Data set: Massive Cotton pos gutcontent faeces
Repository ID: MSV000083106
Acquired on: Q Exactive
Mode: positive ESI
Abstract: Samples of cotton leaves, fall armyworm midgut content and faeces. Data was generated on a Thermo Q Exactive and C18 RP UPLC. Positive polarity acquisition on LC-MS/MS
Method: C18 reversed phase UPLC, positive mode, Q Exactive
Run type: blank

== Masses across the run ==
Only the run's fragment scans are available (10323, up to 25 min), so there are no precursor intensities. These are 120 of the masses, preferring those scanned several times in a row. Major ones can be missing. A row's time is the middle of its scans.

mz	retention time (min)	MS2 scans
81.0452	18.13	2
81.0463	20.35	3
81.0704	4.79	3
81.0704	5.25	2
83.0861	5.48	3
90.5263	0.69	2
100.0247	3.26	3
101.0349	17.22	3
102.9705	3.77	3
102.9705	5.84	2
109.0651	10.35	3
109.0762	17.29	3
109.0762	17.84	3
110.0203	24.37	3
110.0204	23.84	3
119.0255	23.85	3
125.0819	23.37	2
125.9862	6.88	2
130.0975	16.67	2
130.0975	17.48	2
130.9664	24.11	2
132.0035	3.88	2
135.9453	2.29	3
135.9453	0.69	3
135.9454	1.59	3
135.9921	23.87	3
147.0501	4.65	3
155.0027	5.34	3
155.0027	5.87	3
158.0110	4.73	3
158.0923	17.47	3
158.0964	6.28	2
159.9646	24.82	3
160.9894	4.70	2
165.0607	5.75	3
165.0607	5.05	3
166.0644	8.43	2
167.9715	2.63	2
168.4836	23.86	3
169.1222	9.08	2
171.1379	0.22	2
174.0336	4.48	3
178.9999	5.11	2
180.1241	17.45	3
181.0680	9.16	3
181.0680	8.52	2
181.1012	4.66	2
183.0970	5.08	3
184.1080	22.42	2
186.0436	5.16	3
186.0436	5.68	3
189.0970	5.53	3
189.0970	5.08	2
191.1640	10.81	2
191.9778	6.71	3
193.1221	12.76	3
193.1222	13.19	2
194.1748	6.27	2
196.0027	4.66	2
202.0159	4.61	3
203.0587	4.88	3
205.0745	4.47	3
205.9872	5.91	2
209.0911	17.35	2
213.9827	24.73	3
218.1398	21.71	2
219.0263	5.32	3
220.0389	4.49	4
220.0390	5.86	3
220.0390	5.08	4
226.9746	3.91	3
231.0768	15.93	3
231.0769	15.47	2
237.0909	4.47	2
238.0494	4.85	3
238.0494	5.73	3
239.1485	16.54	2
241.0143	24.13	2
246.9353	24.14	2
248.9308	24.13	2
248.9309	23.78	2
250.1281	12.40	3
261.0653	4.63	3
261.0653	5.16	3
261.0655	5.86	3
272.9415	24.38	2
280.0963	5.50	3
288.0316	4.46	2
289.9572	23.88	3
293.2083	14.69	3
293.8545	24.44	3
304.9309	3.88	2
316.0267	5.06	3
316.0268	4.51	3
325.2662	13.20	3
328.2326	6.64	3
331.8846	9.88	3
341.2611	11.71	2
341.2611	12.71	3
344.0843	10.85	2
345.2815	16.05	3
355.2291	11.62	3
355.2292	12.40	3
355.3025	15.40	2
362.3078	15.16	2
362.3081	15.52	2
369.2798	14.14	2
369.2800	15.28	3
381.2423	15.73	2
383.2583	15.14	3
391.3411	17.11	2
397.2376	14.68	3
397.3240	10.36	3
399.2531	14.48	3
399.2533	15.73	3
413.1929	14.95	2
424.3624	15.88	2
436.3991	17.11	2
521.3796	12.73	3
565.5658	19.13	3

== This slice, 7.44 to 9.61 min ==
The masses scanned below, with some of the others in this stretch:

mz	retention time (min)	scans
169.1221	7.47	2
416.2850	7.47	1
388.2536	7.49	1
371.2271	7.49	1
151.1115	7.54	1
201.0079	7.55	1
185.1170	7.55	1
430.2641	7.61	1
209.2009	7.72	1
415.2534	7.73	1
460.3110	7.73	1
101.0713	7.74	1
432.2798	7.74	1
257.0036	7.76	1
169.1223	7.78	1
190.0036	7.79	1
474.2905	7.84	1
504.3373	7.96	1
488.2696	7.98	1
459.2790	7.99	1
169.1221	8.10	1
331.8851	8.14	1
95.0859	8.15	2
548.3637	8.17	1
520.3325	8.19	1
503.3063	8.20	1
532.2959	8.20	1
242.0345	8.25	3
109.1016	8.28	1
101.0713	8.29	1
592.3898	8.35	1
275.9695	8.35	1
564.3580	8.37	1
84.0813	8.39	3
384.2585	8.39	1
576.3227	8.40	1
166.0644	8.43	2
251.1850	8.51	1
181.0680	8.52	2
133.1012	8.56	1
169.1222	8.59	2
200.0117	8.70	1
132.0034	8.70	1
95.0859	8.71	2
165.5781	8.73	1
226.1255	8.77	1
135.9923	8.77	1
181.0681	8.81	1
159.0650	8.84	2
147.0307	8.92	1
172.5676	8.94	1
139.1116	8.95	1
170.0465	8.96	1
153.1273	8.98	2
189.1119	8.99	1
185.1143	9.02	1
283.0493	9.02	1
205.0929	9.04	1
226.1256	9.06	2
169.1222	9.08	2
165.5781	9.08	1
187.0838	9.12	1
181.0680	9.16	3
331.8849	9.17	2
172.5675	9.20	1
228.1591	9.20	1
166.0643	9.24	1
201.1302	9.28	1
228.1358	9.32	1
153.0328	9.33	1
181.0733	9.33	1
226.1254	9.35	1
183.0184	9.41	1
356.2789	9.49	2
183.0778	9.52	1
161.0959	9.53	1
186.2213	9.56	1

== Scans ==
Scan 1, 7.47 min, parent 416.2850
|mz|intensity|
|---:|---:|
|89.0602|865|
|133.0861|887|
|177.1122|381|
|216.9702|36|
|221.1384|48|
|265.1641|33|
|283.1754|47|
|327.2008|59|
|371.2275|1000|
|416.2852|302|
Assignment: Ion C18H42NO9+, likely [M+NH4]+ of C18H38O9; structure open. Class: Organooxygen compounds.
Structure candidates for C18H38O9 [M+NH4]+, most likely first: 3,6,9,12,15,18,21,24-octaoxahexacosan-1-ol, CCOCCOCCOCCOCCOCCOCCOCCOCCO, p=0.41; something else, p=0.59
Assigned peaks: 416.2852 C18H42NO9+ (precursor); 371.2275 C16H35O9+ loss of C2H7N; 283.1754 C12H27O7+; 221.1384 C10H21O5+; 177.1122 C8H17O4+; 133.0861 C6H13O3+; 89.0602 C4H9O2+

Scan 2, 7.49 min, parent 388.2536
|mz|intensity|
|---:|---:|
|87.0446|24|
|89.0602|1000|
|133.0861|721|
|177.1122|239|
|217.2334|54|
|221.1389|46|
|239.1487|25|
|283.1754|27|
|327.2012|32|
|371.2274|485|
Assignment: Best structure, with high confidence: Octaethylene glycol, OCCOCCOCCOCCOCCOCCOCCOCCO (C16H34O9, [M+NH4]+).
Structure candidates for C16H34O9 [M+NH4]+, most likely first: Octaethylene glycol, OCCOCCOCCOCCOCCOCCOCCOCCO, p=0.92; something else, p=0.08
Assigned peaks: 371.2274 C16H35O9+ loss of NH3; 177.1122 C8H17O4+ (*CCOCCOCCOCCO); 133.0861 C6H13O3+ (*CCOCCOCCO); 89.0602 C4H9O2+ (*CCOCCO)

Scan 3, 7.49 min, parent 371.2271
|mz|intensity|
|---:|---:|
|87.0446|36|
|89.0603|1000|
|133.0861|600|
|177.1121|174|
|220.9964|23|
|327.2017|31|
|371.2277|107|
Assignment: Elutes with scan 2, and the two masses fit one molecule, C16H34O9, as [M+NH4]+ there and [M+H]+ here. Best structure, with high confidence: Octaethylene glycol, OCCOCCOCCOCCOCCOCCOCCOCCO (C16H34O9, [M+H]+). Class: Organooxygen compounds.
Structure candidates for C16H34O9 [M+H]+, most likely first: Octaethylene glycol, OCCOCCOCCOCCOCCOCCOCCOCCO, p=0.92; something else, p=0.08
Assigned peaks: 371.2277 C16H35O9+ (precursor); 177.1121 C8H17O4+ (*CCOCCOCCOCCO); 133.0861 C6H13O3+ (*CCOCCOCCO); 89.0603 C4H9O2+ (*CCOCCO)

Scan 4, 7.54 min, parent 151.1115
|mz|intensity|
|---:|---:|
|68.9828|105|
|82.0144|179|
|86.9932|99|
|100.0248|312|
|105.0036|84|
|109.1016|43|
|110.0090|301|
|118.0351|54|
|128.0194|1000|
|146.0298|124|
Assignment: Ion C10H15O+, likely [M+H]+ of C10H14O; structure open. Some main peaks are unassigned, so the spectrum may be mixed.

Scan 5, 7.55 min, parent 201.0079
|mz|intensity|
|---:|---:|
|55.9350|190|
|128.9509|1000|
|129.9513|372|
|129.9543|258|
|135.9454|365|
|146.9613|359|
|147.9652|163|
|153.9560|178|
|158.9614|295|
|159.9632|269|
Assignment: Reads as inorganic or metal-containing ion.

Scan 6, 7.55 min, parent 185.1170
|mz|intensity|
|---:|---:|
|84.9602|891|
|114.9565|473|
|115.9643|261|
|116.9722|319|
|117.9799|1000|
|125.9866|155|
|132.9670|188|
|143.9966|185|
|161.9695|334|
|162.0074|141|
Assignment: Best ion formula, uncertain: C10H17O3+. Another ion of the same compound would help confirm this. Some main peaks are unassigned, so the spectrum may be mixed.

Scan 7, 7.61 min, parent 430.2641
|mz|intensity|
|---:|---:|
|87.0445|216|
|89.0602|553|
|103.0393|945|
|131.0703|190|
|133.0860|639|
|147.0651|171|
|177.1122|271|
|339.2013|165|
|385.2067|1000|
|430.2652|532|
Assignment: Ion C18H40NO10+, likely [M+NH4]+ of C18H36O10; structure open.
Structure candidates for C18H36O10 [M+NH4]+, most likely first: CCOC(=O)COCCOCCOCCOCCOCCOCCOCCO, p=0.35; COC(=O)CCOCCOCCOCCOCCOCCOCCOCCO, p=0.13; something else, p=0.52
Assigned peaks: 430.2652 C18H40NO10+ (precursor); 385.2067 C16H33O10+ loss of C2H7N; 339.2013 C15H31O8+ loss of C3H9NO2; 177.1122 C8H17O4+; 147.0651 C6H11O4+; 133.0860 C6H13O3+; 131.0703 C6H11O3+; 103.0393 C4H7O3+; 89.0602 C4H9O2+; 87.0445 C4H7O2+

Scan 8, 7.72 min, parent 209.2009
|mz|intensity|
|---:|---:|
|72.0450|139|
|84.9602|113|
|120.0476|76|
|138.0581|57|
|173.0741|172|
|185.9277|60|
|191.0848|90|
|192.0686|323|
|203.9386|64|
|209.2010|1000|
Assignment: No annotation.

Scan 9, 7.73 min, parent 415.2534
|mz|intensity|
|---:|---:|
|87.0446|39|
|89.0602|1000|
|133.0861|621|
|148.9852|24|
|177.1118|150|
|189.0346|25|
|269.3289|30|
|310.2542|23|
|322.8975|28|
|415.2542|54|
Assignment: Best structure, with high confidence: Nonaethylene glycol, OCCOCCOCCOCCOCCOCCOCCOCCOCCO (C18H38O10, [M+H]+). Class: Organooxygen compounds.
Structure candidates for C18H38O10 [M+H]+, most likely first: Nonaethylene glycol, OCCOCCOCCOCCOCCOCCOCCOCCOCCO, p=0.91; something else, p=0.09
Assigned peaks: 415.2542 C18H39O10+ (precursor); 177.1118 C8H17O4+ (*CCOCCOCCOCCO); 133.0861 C6H13O3+ (*CCOCCOCCO); 89.0602 C4H9O2+ (*CCOCCO)

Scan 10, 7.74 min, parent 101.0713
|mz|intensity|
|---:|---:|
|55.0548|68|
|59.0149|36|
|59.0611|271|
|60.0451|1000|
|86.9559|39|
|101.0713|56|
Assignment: The ion is C4H9N2O+.
Assigned peaks: 101.0713 C4H9N2O+ (precursor); 60.0451 C2H6NO+ loss of C2H3N; 59.0611 C2H7N2+ loss of C2H2O

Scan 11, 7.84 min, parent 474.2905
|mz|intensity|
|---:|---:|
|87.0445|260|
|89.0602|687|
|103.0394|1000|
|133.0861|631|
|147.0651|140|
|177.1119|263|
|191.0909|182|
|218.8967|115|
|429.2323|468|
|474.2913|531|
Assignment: Ion C20H44NO11+, likely [M+NH4]+ of C20H40O11; structure open.
Structure candidates for C20H40O11 [M+NH4]+, most likely first: CCOC(=O)COCCOCCOCCOCCOCCOCCOCCOCCO (in silico), p=0.19; something else, p=0.81
Assigned peaks: 474.2913 C20H44NO11+ (precursor); 177.1119 C8H17O4+; 147.0651 C6H11O4+; 133.0861 C6H13O3+; 103.0394 C4H7O3+; 89.0602 C4H9O2+; 87.0445 C4H7O2+

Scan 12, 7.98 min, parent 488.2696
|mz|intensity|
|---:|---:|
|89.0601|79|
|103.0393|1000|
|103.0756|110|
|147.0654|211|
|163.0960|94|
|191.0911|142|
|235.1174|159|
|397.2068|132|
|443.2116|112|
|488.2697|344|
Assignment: Ion C20H42NO12+, likely [M+NH4]+ of C20H38O12; structure open. Class: Carboxylic acids and derivatives.
Structure candidates for C20H38O12 [M+NH4]+, most likely first: CCOC(=O)COCCOCCOCCOCCOCCOCCOCCOCC(=O)O (in silico), p=0.15; COC(=O)CCOCCOCCOCCOCCOCCOCCOCCOCC(=O)O, p=0.13; COC(=O)COCCOCCOCCOCCOCCOCCOCCOCC(=O)OC, p=0.04; CC(=O)OCCOCCOCCOCCOCCOCCOCCOCCOCC(=O)O, p=0.03; something else, p=0.65
Assigned peaks: 488.2697 C20H42NO12+ (precursor); 397.2068 C17H33O10+ loss of C3H9NO2; 235.1174 C10H19O6+; 191.0911 C8H15O5+; 147.0654 C6H11O4+; 103.0756 C5H11O2+; 103.0393 C4H7O3+; 89.0601 C4H9O2+

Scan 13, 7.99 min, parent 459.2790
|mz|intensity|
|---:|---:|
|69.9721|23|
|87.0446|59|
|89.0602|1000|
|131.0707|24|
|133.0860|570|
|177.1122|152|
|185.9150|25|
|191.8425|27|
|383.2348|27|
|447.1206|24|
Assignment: Best structure, with high confidence: decaethylene glycol, OCCOCCOCCOCCOCCOCCOCCOCCOCCOCCO (C20H42O11, [M+H]+). Class: Organooxygen compounds.
Structure candidates for C20H42O11 [M+H]+, most likely first: decaethylene glycol, OCCOCCOCCOCCOCCOCCOCCOCCOCCOCCO, p=0.91; something else, p=0.09
Assigned peaks: 177.1122 C8H17O4+ (*CCOCCOCCOCCO); 133.0860 C6H13O3+ (*CCOCCOCCO); 89.0602 C4H9O2+ (*CCOCCO); 87.0446 C4H7O2+

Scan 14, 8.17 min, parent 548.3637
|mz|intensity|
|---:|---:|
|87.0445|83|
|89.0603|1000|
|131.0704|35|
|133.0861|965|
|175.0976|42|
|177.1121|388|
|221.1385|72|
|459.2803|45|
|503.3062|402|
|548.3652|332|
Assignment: Ion C24H54NO12+, likely [M+NH4]+ of C24H50O12; structure open. Class: Organooxygen compounds.
Structure candidates for C24H50O12 [M+NH4]+, most likely first: CCOCCOCCOCCOCCOCCOCCOCCOCCOCCOCCOCCO (in silico), p=0.13; something else, p=0.87
Assigned peaks: 548.3652 C24H54NO12+ (precursor); 503.3062 C22H47O12+ loss of C2H7N; 459.2803 C20H43O11+ loss of C4H11NO; 221.1385 C10H21O5+; 177.1121 C8H17O4+; 175.0976 C8H15O4+; 133.0861 C6H13O3+; 89.0603 C4H9O2+; 87.0445 C4H7O2+

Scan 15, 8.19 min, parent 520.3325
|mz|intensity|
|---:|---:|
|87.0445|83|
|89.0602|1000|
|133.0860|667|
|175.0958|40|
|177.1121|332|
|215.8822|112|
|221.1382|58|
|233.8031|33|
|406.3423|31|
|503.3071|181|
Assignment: C22H46O12, seen as [M+NH4]+. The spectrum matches undecaethylene glycol, OCCOCCOCCOCCOCCOCCOCCOCCOCCOCCOCCO (MSI level 2). Compound class: Organic oxygen compounds > Organooxygen compounds.
Assigned peaks: 503.3071 C22H47O12+ loss of NH3; 221.1382 C10H21O5+ (*CCOCCOCCOCCOCCO); 177.1121 C8H17O4+ (*CCOCCOCCOCCO); 133.0860 C6H13O3+ (*CCOCCOCCO); 89.0602 C4H9O2+ (*CCOCCO); 87.0445 C4H7O2+

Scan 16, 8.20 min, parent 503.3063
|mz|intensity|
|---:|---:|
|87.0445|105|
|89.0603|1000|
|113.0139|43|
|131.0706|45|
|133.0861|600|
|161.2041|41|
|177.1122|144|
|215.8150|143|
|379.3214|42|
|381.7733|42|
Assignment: Appears at about the same time as scan 15, and the two masses fit one molecule, C22H46O12, as [M+NH4]+ there and [M+H]+ here. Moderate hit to undecaethylene glycol, OCCOCCOCCOCCOCCOCCOCCOCCOCCOCCOCCO; C22H46O12 as [M+H]+. The formula is firmer than the structure.
Assigned peaks: 177.1122 C8H17O4+; 133.0861 C6H13O3+; 131.0706 C6H11O3+; 89.0603 C4H9O2+; 87.0445 C4H7O2+

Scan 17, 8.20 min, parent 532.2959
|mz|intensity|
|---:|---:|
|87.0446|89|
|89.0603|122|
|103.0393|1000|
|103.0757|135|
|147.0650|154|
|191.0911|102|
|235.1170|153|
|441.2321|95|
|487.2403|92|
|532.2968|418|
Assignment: Ion C22H46NO13+, likely [M+NH4]+ of C22H42O13; structure open. Class: Carboxylic acids and derivatives.
Structure candidates for C22H42O13 [M+NH4]+, most likely first: COC(=O)CCOCCOCCOCCOCCOCCOCCOCCOCCOCC(=O)O, p=0.21; O=CCOCCOCCOCCOCCOCCOCCOCCOCCOCCOCC(=O)O, p=0.18; COC(=O)COCCOCCOCCOCCOCCOCCOCCOCCOCC(=O)OC, p=0.06; CC(=O)OCCOCCOCCOCCOCCOCCOCCOCCOCCOCC(=O)O, p=0.06; something else, p=0.49
Assigned peaks: 532.2968 C22H46NO13+ (precursor); 487.2403 C20H39O13+ loss of C2H7N; 191.0911 C8H15O5+; 147.0650 C6H11O4+; 103.0757 C5H11O2+; 103.0393 C4H7O3+; 89.0603 C4H9O2+; 87.0446 C4H7O2+

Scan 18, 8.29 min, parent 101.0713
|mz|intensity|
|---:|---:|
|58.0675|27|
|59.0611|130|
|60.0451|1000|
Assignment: The ion is C4H9N2O+.
Assigned peaks: 60.0451 C2H6NO+ loss of C2H3N; 59.0611 C2H7N2+ loss of C2H2O

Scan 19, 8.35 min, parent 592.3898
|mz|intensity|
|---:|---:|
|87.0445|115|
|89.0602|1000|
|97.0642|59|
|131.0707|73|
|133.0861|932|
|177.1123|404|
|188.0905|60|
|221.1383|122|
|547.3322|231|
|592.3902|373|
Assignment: Ion C26H58NO13+, likely [M+NH4]+ of C26H54O13; structure open. Class: Organooxygen compounds.
Structure candidates for C26H54O13 [M+NH4]+, most likely first: CCOCCOCCOCCOCCOCCOCCOCCOCCOCCOCCOCCOCCO, p=0.43; OCCOCCOCCOCCOCCOCCCCOCCOCCOCCOCCOCCOCCO, p=0.05; something else, p=0.52
Assigned peaks: 592.3902 C26H58NO13+ (precursor); 547.3322 C24H51O13+ loss of C2H7N; 221.1383 C10H21O5+; 177.1123 C8H17O4+; 133.0861 C6H13O3+; 131.0707 C6H11O3+; 97.0642 C6H9O+; 89.0602 C4H9O2+; 87.0445 C4H7O2+

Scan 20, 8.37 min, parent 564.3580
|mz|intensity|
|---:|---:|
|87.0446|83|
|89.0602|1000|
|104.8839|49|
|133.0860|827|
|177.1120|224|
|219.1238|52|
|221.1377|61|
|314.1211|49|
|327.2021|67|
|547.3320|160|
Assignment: C24H50O13, [M+NH4]+: dodecaethylene glycol or an isomer (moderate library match). OCCOCCOCCOCCOCCOCCOCCOCCOCCOCCOCCOCCO.
Assigned peaks: 547.3320 C24H51O13+ loss of NH3; 177.1120 C8H17O4+; 133.0860 C6H13O3+; 89.0602 C4H9O2+; 87.0446 C4H7O2+

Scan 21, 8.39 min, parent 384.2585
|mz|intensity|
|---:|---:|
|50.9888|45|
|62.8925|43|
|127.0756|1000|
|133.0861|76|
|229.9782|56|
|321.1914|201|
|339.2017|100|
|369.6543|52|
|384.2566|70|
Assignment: Formula candidates: C17H38NO8+ 0.72. If right, neutral C17H34O8, [M+NH4]+. Under C17H38NO8+: fragment formulas: 339.2017 C15H31O8+, 321.1914 C15H29O7+, 133.0861 C6H13O3+, 127.0756 C7H11O2+.

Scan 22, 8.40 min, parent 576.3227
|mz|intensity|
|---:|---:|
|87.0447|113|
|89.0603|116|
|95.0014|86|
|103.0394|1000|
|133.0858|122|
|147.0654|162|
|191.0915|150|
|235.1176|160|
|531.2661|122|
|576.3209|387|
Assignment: Ion C24H50NO14+, likely [M+NH4]+ of C24H46O14; structure open.
Structure candidates for C24H46O14 [M+NH4]+, most likely first: COC(=O)CCOCCOCCOCCOCCOCCOCCOCCOCCOCCOCC(=O)O, p=0.26; O=CCOCCOCCOCCOCCOCCOCCOCCOCCOCCOCCOCC(=O)O, p=0.14; CC(=O)OCCOCCOCCOCCOCCOCCOCCOCCOCCOCCOCC(=O)O, p=0.14; COC(=O)COCCOCCOCCOCCOCCOCCOCCOCCOCCOCC(=O)OC, p=0.04; something else, p=0.42
Assigned peaks: 576.3209 C24H50NO14+ (precursor); 531.2661 C22H43O14+ loss of C2H7N; 235.1176 C10H19O6+; 191.0915 C8H15O5+; 147.0654 C6H11O4+; 133.0858 C6H13O3+; 103.0394 C4H7O3+; 89.0603 C4H9O2+; 87.0447 C4H7O2+

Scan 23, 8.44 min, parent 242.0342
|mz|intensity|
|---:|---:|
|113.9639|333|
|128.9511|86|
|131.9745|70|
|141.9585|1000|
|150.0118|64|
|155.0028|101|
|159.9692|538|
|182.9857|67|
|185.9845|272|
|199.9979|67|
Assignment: Reads as inorganic or metal-containing ion.

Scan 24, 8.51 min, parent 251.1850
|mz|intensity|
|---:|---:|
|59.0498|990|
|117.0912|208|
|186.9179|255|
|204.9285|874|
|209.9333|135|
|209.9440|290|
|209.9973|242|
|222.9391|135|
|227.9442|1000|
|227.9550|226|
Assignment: Best ion formula, uncertain: C12H27O5+. The call may need more than this one scan. Some main peaks are unassigned, so the spectrum may be mixed.

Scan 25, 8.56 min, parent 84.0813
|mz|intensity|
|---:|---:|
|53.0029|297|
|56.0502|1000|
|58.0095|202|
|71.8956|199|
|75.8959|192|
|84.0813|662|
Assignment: Neutral losses: C2H4 to 56.0502. By mass alone: 56.0502 C3H6N+.

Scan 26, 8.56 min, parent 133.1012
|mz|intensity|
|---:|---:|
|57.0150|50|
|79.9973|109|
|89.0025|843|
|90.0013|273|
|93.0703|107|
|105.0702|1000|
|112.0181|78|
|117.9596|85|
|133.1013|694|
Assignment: The ion is C10H13+.

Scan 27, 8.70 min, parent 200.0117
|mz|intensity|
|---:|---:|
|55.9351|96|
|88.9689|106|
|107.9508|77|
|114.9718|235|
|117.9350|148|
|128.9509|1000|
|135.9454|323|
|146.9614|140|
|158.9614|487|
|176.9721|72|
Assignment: Reads as inorganic or metal-containing ion.

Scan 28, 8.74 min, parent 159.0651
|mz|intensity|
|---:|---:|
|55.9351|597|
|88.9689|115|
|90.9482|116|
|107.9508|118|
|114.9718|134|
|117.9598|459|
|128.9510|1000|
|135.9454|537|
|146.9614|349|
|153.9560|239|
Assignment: Best ion formula, uncertain: C7H11O4+. Some main peaks are unassigned, so the spectrum may be mixed.

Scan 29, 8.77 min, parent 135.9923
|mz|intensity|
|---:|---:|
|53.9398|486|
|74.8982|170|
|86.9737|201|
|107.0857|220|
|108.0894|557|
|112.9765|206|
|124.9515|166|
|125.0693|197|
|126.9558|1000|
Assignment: Reads as inorganic or metal-containing ion.

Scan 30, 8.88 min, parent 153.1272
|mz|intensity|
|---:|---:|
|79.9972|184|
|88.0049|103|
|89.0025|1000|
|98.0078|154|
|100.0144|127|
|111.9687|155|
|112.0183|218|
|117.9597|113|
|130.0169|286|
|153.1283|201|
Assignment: Ion C10H17O+, likely [M+H]+ of C10H16O; structure open. Some main peaks are unassigned, so the spectrum may be mixed.

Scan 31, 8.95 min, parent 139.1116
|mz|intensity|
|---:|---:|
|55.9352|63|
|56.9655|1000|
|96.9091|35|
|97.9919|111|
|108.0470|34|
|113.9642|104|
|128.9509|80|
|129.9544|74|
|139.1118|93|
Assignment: Best ion formula, uncertain: C9H15O+. Possibly formed in the source. Some main peaks are unassigned, so the spectrum may be mixed.

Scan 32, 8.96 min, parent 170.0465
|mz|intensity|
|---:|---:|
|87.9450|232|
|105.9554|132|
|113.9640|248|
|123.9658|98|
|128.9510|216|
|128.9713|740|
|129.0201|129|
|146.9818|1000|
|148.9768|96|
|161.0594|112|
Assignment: Not annotated.

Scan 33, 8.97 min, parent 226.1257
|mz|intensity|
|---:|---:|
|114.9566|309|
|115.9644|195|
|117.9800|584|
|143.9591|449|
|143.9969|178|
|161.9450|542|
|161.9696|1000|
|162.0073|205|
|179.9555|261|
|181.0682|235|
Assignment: Neutral losses: C2H7N to 181.0682.

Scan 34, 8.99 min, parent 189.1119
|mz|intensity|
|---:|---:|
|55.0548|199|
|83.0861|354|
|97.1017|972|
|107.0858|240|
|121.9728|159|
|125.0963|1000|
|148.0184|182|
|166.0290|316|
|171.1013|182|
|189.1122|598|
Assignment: The ion is C9H17O4+.
Structure candidates for C9H16O4 [M+H]+, most likely first: Azelaic acid, O=C(O)CCCCCCCC(=O)O, p=0.10; something else, p=0.90
Assigned peaks: 189.1122 C9H17O4+ (precursor); 171.1013 C9H15O3+ loss of H2O; 125.0963 C8H13O+ loss of CH2O2 + H2O; 107.0858 C8H11+; 97.1017 C7H13+ loss of C2H4O4; 83.0861 C6H11+; 55.0548 C4H7+

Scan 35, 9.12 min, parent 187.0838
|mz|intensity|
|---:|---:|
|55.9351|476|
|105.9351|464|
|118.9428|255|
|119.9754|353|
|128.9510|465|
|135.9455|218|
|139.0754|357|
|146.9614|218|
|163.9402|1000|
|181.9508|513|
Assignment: No confident match or formula.

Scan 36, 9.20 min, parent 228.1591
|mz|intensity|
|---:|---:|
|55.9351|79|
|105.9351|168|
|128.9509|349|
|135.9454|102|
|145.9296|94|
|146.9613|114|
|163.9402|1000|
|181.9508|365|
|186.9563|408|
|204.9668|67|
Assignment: Reads as inorganic or metal-containing ion.

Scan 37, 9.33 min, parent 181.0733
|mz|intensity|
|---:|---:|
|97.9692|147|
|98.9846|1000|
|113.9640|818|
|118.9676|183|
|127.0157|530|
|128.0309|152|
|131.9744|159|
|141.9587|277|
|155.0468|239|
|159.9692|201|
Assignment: Not annotated.

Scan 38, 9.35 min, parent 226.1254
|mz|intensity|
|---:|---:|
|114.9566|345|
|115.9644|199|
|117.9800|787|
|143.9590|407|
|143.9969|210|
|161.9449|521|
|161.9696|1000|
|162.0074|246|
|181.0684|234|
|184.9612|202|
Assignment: Neutral losses: C2H7N to 181.0684.

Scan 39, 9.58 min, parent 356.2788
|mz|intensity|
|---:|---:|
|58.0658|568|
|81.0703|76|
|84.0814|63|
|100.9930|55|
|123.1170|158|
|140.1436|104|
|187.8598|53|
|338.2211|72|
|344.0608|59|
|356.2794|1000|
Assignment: Best ion formula, uncertain: C20H38NO4+. The call may need more than this one scan.
Assigned peaks: 356.2794 C20H38NO4+ (precursor); 140.1436 C9H18N+; 123.1170 C9H15+; 84.0814 C5H10N+; 81.0703 C6H9+; 58.0658 C3H8N+

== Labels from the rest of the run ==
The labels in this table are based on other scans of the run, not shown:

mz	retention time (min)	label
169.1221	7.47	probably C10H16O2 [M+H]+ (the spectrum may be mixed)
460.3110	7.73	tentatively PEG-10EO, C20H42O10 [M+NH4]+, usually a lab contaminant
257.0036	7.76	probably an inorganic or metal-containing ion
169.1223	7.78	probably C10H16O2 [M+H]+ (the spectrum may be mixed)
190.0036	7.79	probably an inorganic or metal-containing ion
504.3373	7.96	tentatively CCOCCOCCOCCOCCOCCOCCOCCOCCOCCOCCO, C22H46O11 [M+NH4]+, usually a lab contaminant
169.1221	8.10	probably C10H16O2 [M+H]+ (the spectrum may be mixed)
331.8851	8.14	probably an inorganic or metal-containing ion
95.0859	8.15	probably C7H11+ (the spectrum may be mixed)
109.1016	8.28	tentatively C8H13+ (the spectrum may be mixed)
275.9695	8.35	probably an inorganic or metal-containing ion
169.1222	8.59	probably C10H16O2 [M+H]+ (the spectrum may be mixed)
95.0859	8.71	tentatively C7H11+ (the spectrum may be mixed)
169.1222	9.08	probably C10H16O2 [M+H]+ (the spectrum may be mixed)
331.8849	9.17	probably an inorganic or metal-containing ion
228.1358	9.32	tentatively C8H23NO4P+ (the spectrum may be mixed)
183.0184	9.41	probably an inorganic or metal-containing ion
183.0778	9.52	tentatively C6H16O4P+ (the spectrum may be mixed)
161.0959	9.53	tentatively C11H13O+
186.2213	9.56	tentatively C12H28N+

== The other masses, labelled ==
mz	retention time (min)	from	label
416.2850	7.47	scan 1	probably C18H38O9 [M+NH4]+, in a PEG-type series, so probably a contaminant
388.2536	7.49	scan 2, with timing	probably [M+NH4]+ of the molecule that gives 371.2271 (Octaethylene glycol), usually a lab contaminant
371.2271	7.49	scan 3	Octaethylene glycol, C16H34O9 [M+H]+, usually a lab contaminant
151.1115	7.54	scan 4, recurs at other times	probably C10H14O [M+H]+ (the spectrum may be mixed) (perhaps background, or a peak's tail)
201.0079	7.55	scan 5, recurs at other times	probably an inorganic or metal-containing ion (perhaps background, or a peak's tail)
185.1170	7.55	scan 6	tentatively C10H17O3+ (the spectrum may be mixed)
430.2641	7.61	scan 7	probably C18H36O10 [M+NH4]+
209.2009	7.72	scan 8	unassigned
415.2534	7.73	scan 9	Nonaethylene glycol, C18H38O10 [M+H]+, usually a lab contaminant
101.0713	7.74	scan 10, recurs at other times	C4H9N2O+ (perhaps background, or a peak's tail)
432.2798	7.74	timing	probably [M+NH4]+ of the molecule that gives 415.2534 (Nonaethylene glycol), usually a lab contaminant
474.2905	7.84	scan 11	probably C20H40O11 [M+NH4]+
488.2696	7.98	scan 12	probably C20H38O12 [M+NH4]+
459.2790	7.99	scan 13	decaethylene glycol, C20H42O11 [M+H]+, usually a lab contaminant
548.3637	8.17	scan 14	probably C24H50O12 [M+NH4]+, in a PEG-type series, so probably a contaminant
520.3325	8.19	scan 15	putatively undecaethylene glycol, C22H46O12 [M+NH4]+, usually a lab contaminant
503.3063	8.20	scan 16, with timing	probably [M+H]+ of the molecule that gives 520.3325 (putatively undecaethylene glycol), usually a lab contaminant
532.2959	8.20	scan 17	probably C22H42O13 [M+NH4]+
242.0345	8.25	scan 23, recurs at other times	probably an inorganic or metal-containing ion (perhaps background, or a peak's tail)
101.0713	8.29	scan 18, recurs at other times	C4H9N2O+ (perhaps background, or a peak's tail)
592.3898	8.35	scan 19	probably C26H54O13 [M+NH4]+, in a PEG-type series, so probably a contaminant
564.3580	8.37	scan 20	tentatively dodecaethylene glycol or an isomer, C24H50O13 [M+NH4]+, usually a lab contaminant
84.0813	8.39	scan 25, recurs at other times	unassigned (perhaps background, or a peak's tail)
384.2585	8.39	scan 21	unassigned
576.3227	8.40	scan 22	probably C24H46O14 [M+NH4]+
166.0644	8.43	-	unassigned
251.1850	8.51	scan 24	tentatively C12H27O5+ (the spectrum may be mixed)
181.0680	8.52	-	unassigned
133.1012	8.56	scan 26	probably C10H13+
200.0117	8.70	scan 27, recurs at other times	probably an inorganic or metal-containing ion (perhaps background, or a peak's tail)
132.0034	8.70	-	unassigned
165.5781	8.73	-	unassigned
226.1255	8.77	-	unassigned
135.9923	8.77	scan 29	probably an inorganic or metal-containing ion
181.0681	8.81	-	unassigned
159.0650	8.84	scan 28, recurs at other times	tentatively C7H11O4+ (the spectrum may be mixed) (perhaps background, or a peak's tail)
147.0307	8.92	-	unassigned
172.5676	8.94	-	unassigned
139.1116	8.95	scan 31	tentatively C9H15O+ (the spectrum may be mixed)
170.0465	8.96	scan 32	unassigned
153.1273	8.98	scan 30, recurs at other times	probably C10H16O [M+H]+ (the spectrum may be mixed) (perhaps background, or a peak's tail)
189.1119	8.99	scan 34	C9H17O4+
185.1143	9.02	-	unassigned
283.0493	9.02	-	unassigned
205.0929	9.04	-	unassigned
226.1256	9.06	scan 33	unassigned
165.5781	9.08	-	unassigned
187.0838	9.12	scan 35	unassigned
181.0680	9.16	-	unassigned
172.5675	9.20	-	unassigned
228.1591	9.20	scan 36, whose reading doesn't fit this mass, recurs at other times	unassigned (perhaps background, or a peak's tail)
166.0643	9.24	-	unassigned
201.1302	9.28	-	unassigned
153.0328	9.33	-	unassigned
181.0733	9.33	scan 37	unassigned
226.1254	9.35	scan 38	unassigned
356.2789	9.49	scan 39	tentatively C20H38NO4+

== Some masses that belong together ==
- At 7.49 min, 2 masses probably come from one molecule, Octaethylene glycol (C16H34O9), usually a lab contaminant: 371.2271 [M+H]+ and 388.2536 [M+NH4]+.
- At 7.73 min, 2 masses probably come from one molecule, Nonaethylene glycol (C18H38O10), usually a lab contaminant: 415.2534 [M+H]+ and 432.2798 [M+NH4]+.
- At 8.19 min, 2 masses probably come from one molecule, putatively undecaethylene glycol (C22H46O12), usually a lab contaminant: 520.3325 [M+NH4]+ and 503.3063 [M+H]+.